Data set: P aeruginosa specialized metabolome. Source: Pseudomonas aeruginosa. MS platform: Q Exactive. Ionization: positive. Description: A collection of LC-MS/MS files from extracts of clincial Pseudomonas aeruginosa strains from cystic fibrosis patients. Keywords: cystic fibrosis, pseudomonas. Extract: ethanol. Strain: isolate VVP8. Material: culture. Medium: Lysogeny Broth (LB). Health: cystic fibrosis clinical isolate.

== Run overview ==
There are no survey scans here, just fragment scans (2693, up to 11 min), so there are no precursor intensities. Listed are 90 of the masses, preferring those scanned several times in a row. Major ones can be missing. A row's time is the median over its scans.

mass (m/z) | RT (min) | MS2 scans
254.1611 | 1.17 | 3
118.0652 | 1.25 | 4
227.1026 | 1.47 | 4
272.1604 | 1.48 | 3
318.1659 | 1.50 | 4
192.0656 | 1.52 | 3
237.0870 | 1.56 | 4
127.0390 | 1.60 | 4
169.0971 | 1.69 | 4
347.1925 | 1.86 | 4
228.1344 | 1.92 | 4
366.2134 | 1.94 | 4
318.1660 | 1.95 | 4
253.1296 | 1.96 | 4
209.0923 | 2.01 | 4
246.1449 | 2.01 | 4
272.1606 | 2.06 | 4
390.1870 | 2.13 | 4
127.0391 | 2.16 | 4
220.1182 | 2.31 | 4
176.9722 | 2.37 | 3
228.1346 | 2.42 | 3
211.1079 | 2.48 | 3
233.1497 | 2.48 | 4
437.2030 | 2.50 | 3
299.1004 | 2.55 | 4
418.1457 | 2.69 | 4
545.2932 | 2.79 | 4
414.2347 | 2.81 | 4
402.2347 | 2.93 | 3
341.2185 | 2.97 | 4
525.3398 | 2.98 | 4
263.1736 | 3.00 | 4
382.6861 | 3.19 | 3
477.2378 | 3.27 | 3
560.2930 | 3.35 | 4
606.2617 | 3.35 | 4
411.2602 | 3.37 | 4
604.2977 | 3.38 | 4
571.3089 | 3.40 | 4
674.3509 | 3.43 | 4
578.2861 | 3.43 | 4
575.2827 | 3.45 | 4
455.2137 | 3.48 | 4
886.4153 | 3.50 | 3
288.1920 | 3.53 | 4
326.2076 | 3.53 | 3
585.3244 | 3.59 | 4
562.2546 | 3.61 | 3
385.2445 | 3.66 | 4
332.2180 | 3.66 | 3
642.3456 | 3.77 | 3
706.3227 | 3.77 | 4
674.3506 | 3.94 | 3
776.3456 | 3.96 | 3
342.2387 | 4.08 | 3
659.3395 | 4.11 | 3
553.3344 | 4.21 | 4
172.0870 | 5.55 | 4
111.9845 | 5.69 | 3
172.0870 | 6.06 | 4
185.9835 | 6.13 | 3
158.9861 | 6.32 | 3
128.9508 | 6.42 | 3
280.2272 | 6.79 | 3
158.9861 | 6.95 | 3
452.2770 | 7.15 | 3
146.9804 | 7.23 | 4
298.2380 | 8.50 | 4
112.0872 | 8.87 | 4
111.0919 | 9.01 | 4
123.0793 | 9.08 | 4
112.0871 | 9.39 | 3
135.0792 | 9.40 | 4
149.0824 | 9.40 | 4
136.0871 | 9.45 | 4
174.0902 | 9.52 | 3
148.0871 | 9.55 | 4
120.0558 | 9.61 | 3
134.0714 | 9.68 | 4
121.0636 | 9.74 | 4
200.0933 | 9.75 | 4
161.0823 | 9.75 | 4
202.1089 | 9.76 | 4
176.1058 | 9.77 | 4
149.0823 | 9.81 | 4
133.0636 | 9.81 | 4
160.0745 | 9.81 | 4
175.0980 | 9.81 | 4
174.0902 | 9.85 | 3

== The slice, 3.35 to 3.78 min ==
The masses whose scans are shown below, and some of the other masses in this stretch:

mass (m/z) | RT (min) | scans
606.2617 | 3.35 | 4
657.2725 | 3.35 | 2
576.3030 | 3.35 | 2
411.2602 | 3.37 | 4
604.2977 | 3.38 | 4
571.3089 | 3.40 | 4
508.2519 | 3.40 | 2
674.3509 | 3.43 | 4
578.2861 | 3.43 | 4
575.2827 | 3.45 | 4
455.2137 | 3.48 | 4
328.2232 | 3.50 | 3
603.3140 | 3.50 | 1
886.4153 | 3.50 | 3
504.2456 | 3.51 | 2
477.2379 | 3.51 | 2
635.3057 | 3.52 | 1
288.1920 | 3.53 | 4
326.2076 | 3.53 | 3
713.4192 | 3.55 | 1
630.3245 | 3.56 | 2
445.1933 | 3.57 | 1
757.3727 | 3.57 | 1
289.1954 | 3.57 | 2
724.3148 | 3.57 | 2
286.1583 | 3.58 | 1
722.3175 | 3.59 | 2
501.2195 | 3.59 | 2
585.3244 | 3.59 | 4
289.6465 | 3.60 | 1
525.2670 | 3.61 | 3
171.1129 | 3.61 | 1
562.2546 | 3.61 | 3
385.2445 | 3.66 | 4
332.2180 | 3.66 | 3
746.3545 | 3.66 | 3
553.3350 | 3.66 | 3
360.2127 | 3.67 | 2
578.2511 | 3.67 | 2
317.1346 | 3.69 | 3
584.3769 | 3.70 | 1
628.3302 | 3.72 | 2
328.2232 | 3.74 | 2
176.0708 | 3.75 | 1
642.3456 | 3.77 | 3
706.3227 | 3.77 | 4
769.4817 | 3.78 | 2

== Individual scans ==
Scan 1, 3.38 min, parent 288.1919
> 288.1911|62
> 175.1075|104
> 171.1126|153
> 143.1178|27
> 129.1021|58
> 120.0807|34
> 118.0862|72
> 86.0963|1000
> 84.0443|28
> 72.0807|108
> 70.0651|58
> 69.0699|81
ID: Tentatively Ile-Gly-Val, CCC(C)C(N)C(=O)NCC(=O)NC(C(=O)O)C(C)C or a related isomer (C13H25N3O4, [M+H]+). Likely class: Polypeptides.
Fragment ions:
- 69.0699 = C5H9+
- 70.0651 = C4H8N+
- 72.0807 = C4H10N+
- 86.0963 = C5H12N+
- 118.0862 = C5H12NO2+
- 129.1021 = C6H13N2O+
- 171.1126 = C8H15N2O2+
- 175.1075 = C7H15N2O3+
- 288.1911 = precursor

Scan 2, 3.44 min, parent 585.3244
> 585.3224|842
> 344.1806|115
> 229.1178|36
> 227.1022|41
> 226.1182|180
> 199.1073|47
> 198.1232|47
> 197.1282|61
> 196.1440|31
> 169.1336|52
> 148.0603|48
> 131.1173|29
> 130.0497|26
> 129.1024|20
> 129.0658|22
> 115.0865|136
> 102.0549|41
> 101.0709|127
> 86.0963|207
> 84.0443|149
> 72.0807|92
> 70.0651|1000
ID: Tentatively CC(C)CC(NC(=O)C(CCC(N)=O)NC(=O)C1CCCN1C(=O)C(N)C(C)C)C(=O)NC(CCC(=O)O)C(=O)O or a related isomer (C26H44N6O9, [M+H]+).
Fragment ions:
- 70.0651 = C4H8N+
- 72.0807 = C4H10N+
- 84.0443 = C4H6NO+
- 86.0963 = C5H12N+
- 101.0709 = C4H9N2O+
- 102.0549 = C4H8NO2+
- 115.0865 = C5H11N2O+
- 148.0603 = C5H10NO4+
- 169.1336 = C9H17N2O+
- 197.1282 = C10H17N2O2+
- 198.1232 = C9H16N3O2+
- 199.1073 = C9H15N2O3+
- 226.1182 = C10H16N3O3+
- 227.1022 = C10H15N2O4+
- 344.1806 = C15H26N3O6+
- 585.3224 = precursor

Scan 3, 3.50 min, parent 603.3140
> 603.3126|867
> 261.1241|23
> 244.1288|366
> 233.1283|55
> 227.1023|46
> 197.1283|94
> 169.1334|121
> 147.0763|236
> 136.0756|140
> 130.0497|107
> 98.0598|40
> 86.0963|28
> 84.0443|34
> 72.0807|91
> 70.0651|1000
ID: Likely CC(C)C(N)C(=O)N1CCCC1C(=O)NC(Cc1ccc(O)cc1)C(=O)N1CCCC1C(=O)NC(CCC(N)=O)C(=O)O or a close isomer (C29H42N6O8, [M+H]+).
Fragment ions:
- 70.0651 = C4H8N+
- 72.0807 = C4H10N+
- 98.0598 = C5H8NO+
- 130.0497 = C5H8NO3+
- 136.0756 = C8H10NO+
- 147.0763 = C5H11N2O3+
- 169.1334 = C9H17N2O+
- 197.1283 = C10H17N2O2+
- 227.1023 = C10H15N2O4+
- 233.1283 = C13H17N2O2+
- 244.1288 = C10H18N3O4+
- 603.3126 = precursor

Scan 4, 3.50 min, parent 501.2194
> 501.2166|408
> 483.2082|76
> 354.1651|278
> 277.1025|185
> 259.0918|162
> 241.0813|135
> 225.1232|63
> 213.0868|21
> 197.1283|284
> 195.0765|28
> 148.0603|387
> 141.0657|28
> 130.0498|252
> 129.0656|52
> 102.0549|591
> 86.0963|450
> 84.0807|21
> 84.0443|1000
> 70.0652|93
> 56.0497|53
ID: Ion C21H33N4O10+, likely [M+H]+ of C21H32N4O10; structure open.
Fragment ions:
- 56.0497 = C3H6N+
- 70.0652 = C4H8N+
- 84.0443 = C4H6NO+
- 86.0963 = C5H12N+
- 102.0549 = C4H8NO2+
- 129.0656 = C5H9N2O2+
- 130.0498 = C5H8NO3+
- 148.0603 = C5H10NO4+
- 197.1283 = C10H17N2O2+
- 225.1232 = C11H17N2O3+
- 241.0813 = C10H13N2O5+
- 259.0918 = C10H15N2O6+
- 277.1025 = C10H17N2O7+
- 354.1651 = C16H24N3O6+
- 483.2082 = C21H31N4O9+ loss of H2O
- 501.2166 = precursor
Ranked candidates for C21H32N4O10 [M+H]+:
- CC(C)CC(NC(=O)C1CCC(=O)N1)C(=O)NC(CCC(=O)O)C(=O)NC(CCC(=O)O)C(=O)O (in silico) 0.13
- CCC(C)C(NC(=O)C1CCC(=O)N1)C(=O)NC(CCC(=O)O)C(=O)NC(CCC(=O)O)C(=O)O (in silico) 0.05
- none of these 0.82

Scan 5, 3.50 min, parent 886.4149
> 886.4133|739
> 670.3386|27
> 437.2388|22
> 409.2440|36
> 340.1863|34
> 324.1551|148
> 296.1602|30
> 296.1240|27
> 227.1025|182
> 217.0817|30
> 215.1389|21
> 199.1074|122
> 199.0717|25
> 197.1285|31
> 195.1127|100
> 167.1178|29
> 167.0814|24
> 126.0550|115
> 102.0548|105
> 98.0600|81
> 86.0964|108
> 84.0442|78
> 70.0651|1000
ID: Small ions: 126.0550 C6H8NO2+, 102.0548 C4H8NO2+, 98.0600 C5H8NO+, 86.0964 C5H12N+, 84.0442 C4H6NO+, 70.0651 C4H8N+. Commonly read as 70.0651 (proline immonium), though other structures fit.

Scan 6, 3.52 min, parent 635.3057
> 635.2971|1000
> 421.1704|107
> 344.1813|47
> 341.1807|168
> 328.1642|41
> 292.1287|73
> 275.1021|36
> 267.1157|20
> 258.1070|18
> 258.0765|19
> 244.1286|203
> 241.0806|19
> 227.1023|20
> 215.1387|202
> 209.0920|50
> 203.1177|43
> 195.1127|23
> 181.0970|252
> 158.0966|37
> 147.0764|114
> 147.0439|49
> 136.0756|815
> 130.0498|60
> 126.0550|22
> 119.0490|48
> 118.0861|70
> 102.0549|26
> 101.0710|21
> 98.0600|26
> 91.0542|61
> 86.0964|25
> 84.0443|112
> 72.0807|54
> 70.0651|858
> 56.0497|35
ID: Small ions: 147.0764 C5H11N2O3+, 136.0756 C8H10NO+, 130.0498 C5H8NO3+, 118.0861 C5H12NO2+, 91.0542 C7H7+, 84.0443 C4H6NO+, 72.0807 C4H10N+, 70.0651 C4H8N+. Commonly read as 136.0756 (tyrosine immonium), 70.0651 (proline immonium), though other structures fit.

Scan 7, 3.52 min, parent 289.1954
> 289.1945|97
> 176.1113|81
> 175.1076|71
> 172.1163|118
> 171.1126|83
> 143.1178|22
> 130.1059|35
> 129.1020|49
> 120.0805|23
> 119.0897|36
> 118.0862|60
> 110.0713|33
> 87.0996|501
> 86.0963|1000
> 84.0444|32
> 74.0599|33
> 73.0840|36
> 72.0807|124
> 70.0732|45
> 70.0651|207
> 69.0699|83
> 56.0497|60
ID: Tentatively Ile-Gly-Val, CCC(C)C(N)C(=O)NCC(=O)NC(C(=O)O)C(C)C or a related isomer (C13H25N3O4, [M+H]+). Likely class: Polypeptides. What was isolated is the M+1 isotope of that ion.

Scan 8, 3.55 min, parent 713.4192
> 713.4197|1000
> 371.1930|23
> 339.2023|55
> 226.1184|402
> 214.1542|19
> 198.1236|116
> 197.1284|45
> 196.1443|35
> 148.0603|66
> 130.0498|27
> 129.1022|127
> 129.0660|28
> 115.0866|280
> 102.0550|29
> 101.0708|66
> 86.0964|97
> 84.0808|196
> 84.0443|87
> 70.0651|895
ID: Best ion formula, uncertain: C32H57N8O10+. Likely class: Carboxylic acids and derivatives.
Fragment ions:
- 70.0651 = C4H8N+
- 84.0443 = C4H6NO+
- 84.0808 = C5H10N+
- 86.0964 = C5H12N+
- 101.0708 = C4H9N2O+
- 115.0866 = C5H11N2O+
- 129.1022 = C6H13N2O+
- 148.0603 = C5H10NO4+
- 197.1284 = C10H17N2O2+
- 198.1236 = C9H16N3O2+
- 226.1184 = C10H16N3O3+
- 339.2023 = C16H27N4O4+
- 713.4197 = precursor

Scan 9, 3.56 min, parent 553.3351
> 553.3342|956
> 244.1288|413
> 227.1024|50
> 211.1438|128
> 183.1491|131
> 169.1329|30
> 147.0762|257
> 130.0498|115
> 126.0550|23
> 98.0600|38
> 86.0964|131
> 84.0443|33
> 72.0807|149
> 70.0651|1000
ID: Tentatively CC(C)CC(N)C(=O)N1CCCC1C(=O)NC(C(=O)N1CCCC1C(=O)NC(CCC(N)=O)C(=O)O)C(C)C or a related isomer (C26H44N6O7, [M+H]+).
Fragment ions:
- 70.0651 = C4H8N+
- 72.0807 = C4H10N+
- 86.0964 = C5H12N+
- 130.0498 = C5H8NO3+
- 147.0762 = C5H11N2O3+
- 183.1491 = C10H19N2O+
- 211.1438 = C11H19N2O2+
- 227.1024 = C10H15N2O4+
- 244.1288 = C10H18N3O4+
- 553.3342 = precursor

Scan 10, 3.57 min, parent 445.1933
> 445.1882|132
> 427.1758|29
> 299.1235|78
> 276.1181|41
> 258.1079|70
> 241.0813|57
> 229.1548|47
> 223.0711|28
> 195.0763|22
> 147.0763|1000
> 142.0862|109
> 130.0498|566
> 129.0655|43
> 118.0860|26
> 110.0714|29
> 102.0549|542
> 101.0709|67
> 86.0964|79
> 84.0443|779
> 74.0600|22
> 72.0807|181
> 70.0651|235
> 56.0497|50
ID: Probably not a sample metabolite as such: magnesium adduct ion, MgC16H36NO9Cl+.

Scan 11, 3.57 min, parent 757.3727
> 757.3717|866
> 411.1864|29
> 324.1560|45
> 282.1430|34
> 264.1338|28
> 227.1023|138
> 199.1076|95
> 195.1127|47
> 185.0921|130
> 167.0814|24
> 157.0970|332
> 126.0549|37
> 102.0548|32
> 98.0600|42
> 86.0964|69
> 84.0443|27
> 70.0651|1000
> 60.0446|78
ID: Best ion formula, uncertain: C32H53N8O13+.
Fragment ions:
- 60.0446 = C2H6NO+
- 70.0651 = C4H8N+
- 86.0964 = C5H12N+
- 98.0600 = C5H8NO+
- 157.0970 = C7H13N2O2+
- 185.0921 = C8H13N2O3+
- 195.1127 = C10H15N2O2+
- 199.1076 = C9H15N2O3+
- 227.1023 = C10H15N2O4+
- 757.3717 = precursor

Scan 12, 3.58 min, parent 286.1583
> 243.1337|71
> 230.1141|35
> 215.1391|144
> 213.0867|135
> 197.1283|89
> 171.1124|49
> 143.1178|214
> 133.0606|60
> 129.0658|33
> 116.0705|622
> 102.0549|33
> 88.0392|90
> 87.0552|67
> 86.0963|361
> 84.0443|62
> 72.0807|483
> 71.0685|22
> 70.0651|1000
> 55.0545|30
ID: Small ions: 143.1178 C7H15N2O+, 116.0705 C5H10NO2+, 88.0392 C3H6NO2+, 87.0552 C3H7N2O+, 86.0963 C5H12N+, 84.0443 C4H6NO+, 72.0807 C4H10N+, 70.0651 C4H8N+. Commonly read as 86.0963 (leucine or isoleucine immonium), 70.0651 (proline immonium), though other structures fit. Ranked ion formulas (unconfirmed): C13H24N3O2S+ 0.12.

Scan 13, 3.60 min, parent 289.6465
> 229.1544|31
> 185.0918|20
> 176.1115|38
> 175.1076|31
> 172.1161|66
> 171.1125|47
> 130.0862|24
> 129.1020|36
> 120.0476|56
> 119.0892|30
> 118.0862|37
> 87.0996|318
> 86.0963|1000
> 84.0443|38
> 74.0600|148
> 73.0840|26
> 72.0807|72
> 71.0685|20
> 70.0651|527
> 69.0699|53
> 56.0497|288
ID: Small ions: 86.0963 C5H12N+, 74.0600 C3H8NO+, 72.0807 C4H10N+, 70.0651 C4H8N+, 69.0699 C5H9+, 56.0497 C3H6N+. Commonly read as 86.0963 (leucine or isoleucine immonium), 70.0651 (proline immonium), though other structures fit.

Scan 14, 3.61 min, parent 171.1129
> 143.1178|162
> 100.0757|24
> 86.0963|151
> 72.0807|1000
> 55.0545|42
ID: The ion is C8H15N2O2+. This scan alone may not settle the call.
Fragment ions:
- 55.0545 = C4H7+
- 72.0807 = C4H10N+ loss of C4H5NO2
- 86.0963 = C5H12N+ loss of C3H3NO2
- 143.1178 = C7H15N2O+ loss of CO

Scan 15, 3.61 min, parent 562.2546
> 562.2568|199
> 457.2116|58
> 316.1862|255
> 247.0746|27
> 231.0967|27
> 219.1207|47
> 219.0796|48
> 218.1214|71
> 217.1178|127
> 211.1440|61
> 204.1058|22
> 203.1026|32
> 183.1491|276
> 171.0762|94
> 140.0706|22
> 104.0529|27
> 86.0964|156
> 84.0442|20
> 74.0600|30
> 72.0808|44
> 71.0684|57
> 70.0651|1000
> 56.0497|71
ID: Ion C23H40N5O9S+, likely [M+H]+ of C23H39N5O9S; structure open.
Fragment ions:
- 56.0497 = C3H6N+
- 70.0651 = C4H8N+
- 72.0808 = C4H10N+
- 86.0964 = C5H12N+
- 171.0762 = C7H11N2O3+
- 183.1491 = C10H19N2O+
- 211.1440 = C11H19N2O2+
- 217.1178 = C9H17N2O4+
- 218.1214 = C10H20NO2S+
- 219.1207 = C14H19S+
- 316.1862 = C14H26N3O5+
- 457.2116 = C20H33N4O6S+
- 562.2568 = precursor
Ranked candidates for C23H39N5O9S [M+H]+:
- CSCCC(NC(=O)C(N)CC(=O)O)C(=O)N1CCCC1C(=O)NC(CC(C)C)C(=O)NC(CO)C(=O)O (in silico) 0.11
- none of these 0.89

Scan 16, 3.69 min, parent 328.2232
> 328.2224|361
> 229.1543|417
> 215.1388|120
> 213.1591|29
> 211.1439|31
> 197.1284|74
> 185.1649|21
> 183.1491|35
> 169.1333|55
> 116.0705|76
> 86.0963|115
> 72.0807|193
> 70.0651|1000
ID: The ion is C16H30N3O4+. Likely class: Carboxylic acids and derivatives.
Fragment ions:
- 70.0651 = C4H8N+
- 72.0807 = C4H10N+
- 86.0963 = C5H12N+
- 116.0705 = C5H10NO2+
- 169.1333 = C9H17N2O+
- 197.1284 = C10H17N2O2+
- 215.1388 = C10H19N2O3+
- 229.1543 = C11H21N2O3+ loss of C5H9NO
- 328.2224 = precursor

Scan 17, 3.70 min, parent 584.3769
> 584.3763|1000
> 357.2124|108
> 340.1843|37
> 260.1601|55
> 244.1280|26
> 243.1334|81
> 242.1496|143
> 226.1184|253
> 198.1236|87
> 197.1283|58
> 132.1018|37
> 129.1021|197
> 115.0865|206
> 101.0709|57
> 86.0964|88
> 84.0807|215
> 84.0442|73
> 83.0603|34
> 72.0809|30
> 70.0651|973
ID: Ion C27H50N7O7+, likely [M+H]+ of C27H49N7O7; structure open.
Fragment ions:
- 70.0651 = C4H8N+
- 84.0442 = C4H6NO+
- 84.0807 = C5H10N+
- 86.0964 = C5H12N+
- 101.0709 = C4H9N2O+
- 115.0865 = C5H11N2O+
- 129.1021 = C6H13N2O+
- 197.1283 = C10H17N2O2+
- 198.1236 = C9H16N3O2+
- 226.1184 = C10H16N3O3+
- 242.1496 = C11H20N3O3+
- 243.1334 = C11H19N2O4+
- 260.1601 = C11H22N3O4+
- 357.2124 = C16H29N4O5+
- 584.3763 = precursor

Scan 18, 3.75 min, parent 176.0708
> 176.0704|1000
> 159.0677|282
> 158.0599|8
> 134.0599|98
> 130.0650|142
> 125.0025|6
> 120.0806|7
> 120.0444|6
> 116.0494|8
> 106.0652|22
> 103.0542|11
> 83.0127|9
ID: Ion C10H10NO2+, likely [M+H]+ of C10H9NO2; structure open. Likely class: Quinolines and derivatives.
Fragment ions:
- 106.0652 = C7H8N+ loss of C3H2O2
- 130.0650 = C9H8N+ loss of CH2O2
- 134.0599 = C8H8NO+ loss of C2H2O
- 159.0677 = C10H9NO+•
- 176.0704 = precursor
Ranked candidates for C10H9NO2 [M+H]+:
- 1-hydroxy-2-methylquinolin-4-one, Cc1cc(=O)c2ccccc2n1O 0.46
- none of these 0.54

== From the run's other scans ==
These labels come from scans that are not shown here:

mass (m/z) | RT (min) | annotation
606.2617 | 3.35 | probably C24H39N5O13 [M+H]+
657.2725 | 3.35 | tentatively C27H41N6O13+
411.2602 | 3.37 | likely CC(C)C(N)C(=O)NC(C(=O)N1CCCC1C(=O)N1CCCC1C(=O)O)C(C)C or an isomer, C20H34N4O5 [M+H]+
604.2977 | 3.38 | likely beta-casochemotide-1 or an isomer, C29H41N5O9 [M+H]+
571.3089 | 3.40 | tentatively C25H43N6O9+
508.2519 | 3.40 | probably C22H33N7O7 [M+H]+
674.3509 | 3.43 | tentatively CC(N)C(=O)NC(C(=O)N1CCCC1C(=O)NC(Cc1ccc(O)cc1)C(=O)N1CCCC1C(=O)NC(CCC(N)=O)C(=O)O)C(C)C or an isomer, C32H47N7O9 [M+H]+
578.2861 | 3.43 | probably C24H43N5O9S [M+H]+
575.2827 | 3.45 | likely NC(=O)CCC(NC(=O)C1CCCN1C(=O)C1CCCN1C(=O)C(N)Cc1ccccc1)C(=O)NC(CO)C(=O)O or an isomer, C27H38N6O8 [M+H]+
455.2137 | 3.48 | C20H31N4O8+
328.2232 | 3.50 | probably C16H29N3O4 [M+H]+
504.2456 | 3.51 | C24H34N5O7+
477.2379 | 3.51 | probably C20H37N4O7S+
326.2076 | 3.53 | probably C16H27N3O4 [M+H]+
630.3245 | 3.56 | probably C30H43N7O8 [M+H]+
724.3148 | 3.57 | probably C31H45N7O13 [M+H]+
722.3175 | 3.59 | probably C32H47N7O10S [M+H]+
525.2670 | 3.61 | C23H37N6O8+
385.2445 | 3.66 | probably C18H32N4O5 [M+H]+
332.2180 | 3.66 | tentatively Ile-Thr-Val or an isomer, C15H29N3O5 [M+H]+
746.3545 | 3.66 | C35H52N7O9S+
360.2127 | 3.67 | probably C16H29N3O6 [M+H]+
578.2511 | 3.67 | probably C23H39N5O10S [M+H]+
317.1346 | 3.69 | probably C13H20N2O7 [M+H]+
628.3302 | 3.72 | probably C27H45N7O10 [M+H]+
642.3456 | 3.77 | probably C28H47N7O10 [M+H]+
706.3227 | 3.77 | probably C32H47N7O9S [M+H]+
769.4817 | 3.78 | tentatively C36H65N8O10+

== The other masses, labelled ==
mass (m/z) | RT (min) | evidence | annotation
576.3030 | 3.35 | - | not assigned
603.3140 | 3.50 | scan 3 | likely CC(C)C(N)C(=O)N1CCCC1C(=O)NC(Cc1ccc(O)cc1)C(=O)N1CCCC1C(=O)NC(CCC(N)=O)C(=O)O or an isomer, C29H42N6O8 [M+H]+
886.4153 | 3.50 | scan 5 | not assigned
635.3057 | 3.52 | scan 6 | not assigned
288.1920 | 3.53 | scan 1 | tentatively Ile-Gly-Val or an isomer, C13H25N3O4 [M+H]+
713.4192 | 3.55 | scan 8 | tentatively C32H57N8O10+
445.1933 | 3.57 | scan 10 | probably a magnesium adduct ion
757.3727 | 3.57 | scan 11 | tentatively C32H53N8O13+
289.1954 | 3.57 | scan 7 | perhaps an isotope peak of C13H26N3O4+
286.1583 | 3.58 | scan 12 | not assigned
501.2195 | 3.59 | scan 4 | probably C21H32N4O10 [M+H]+
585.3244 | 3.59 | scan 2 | tentatively CC(C)CC(NC(=O)C(CCC(N)=O)NC(=O)C1CCCN1C(=O)C(N)C(C)C)C(=O)NC(CCC(=O)O)C(=O)O or an isomer, C26H44N6O9 [M+H]+
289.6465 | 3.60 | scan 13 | not assigned
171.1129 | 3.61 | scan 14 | probably C8H15N2O2+
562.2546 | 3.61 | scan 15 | probably C23H39N5O9S [M+H]+
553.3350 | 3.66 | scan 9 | tentatively CC(C)CC(N)C(=O)N1CCCC1C(=O)NC(C(=O)N1CCCC1C(=O)NC(CCC(N)=O)C(=O)O)C(C)C or an isomer, C26H44N6O7 [M+H]+
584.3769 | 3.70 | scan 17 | probably C27H49N7O7 [M+H]+
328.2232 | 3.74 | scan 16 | C16H30N3O4+
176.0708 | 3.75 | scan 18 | probably C10H9NO2 [M+H]+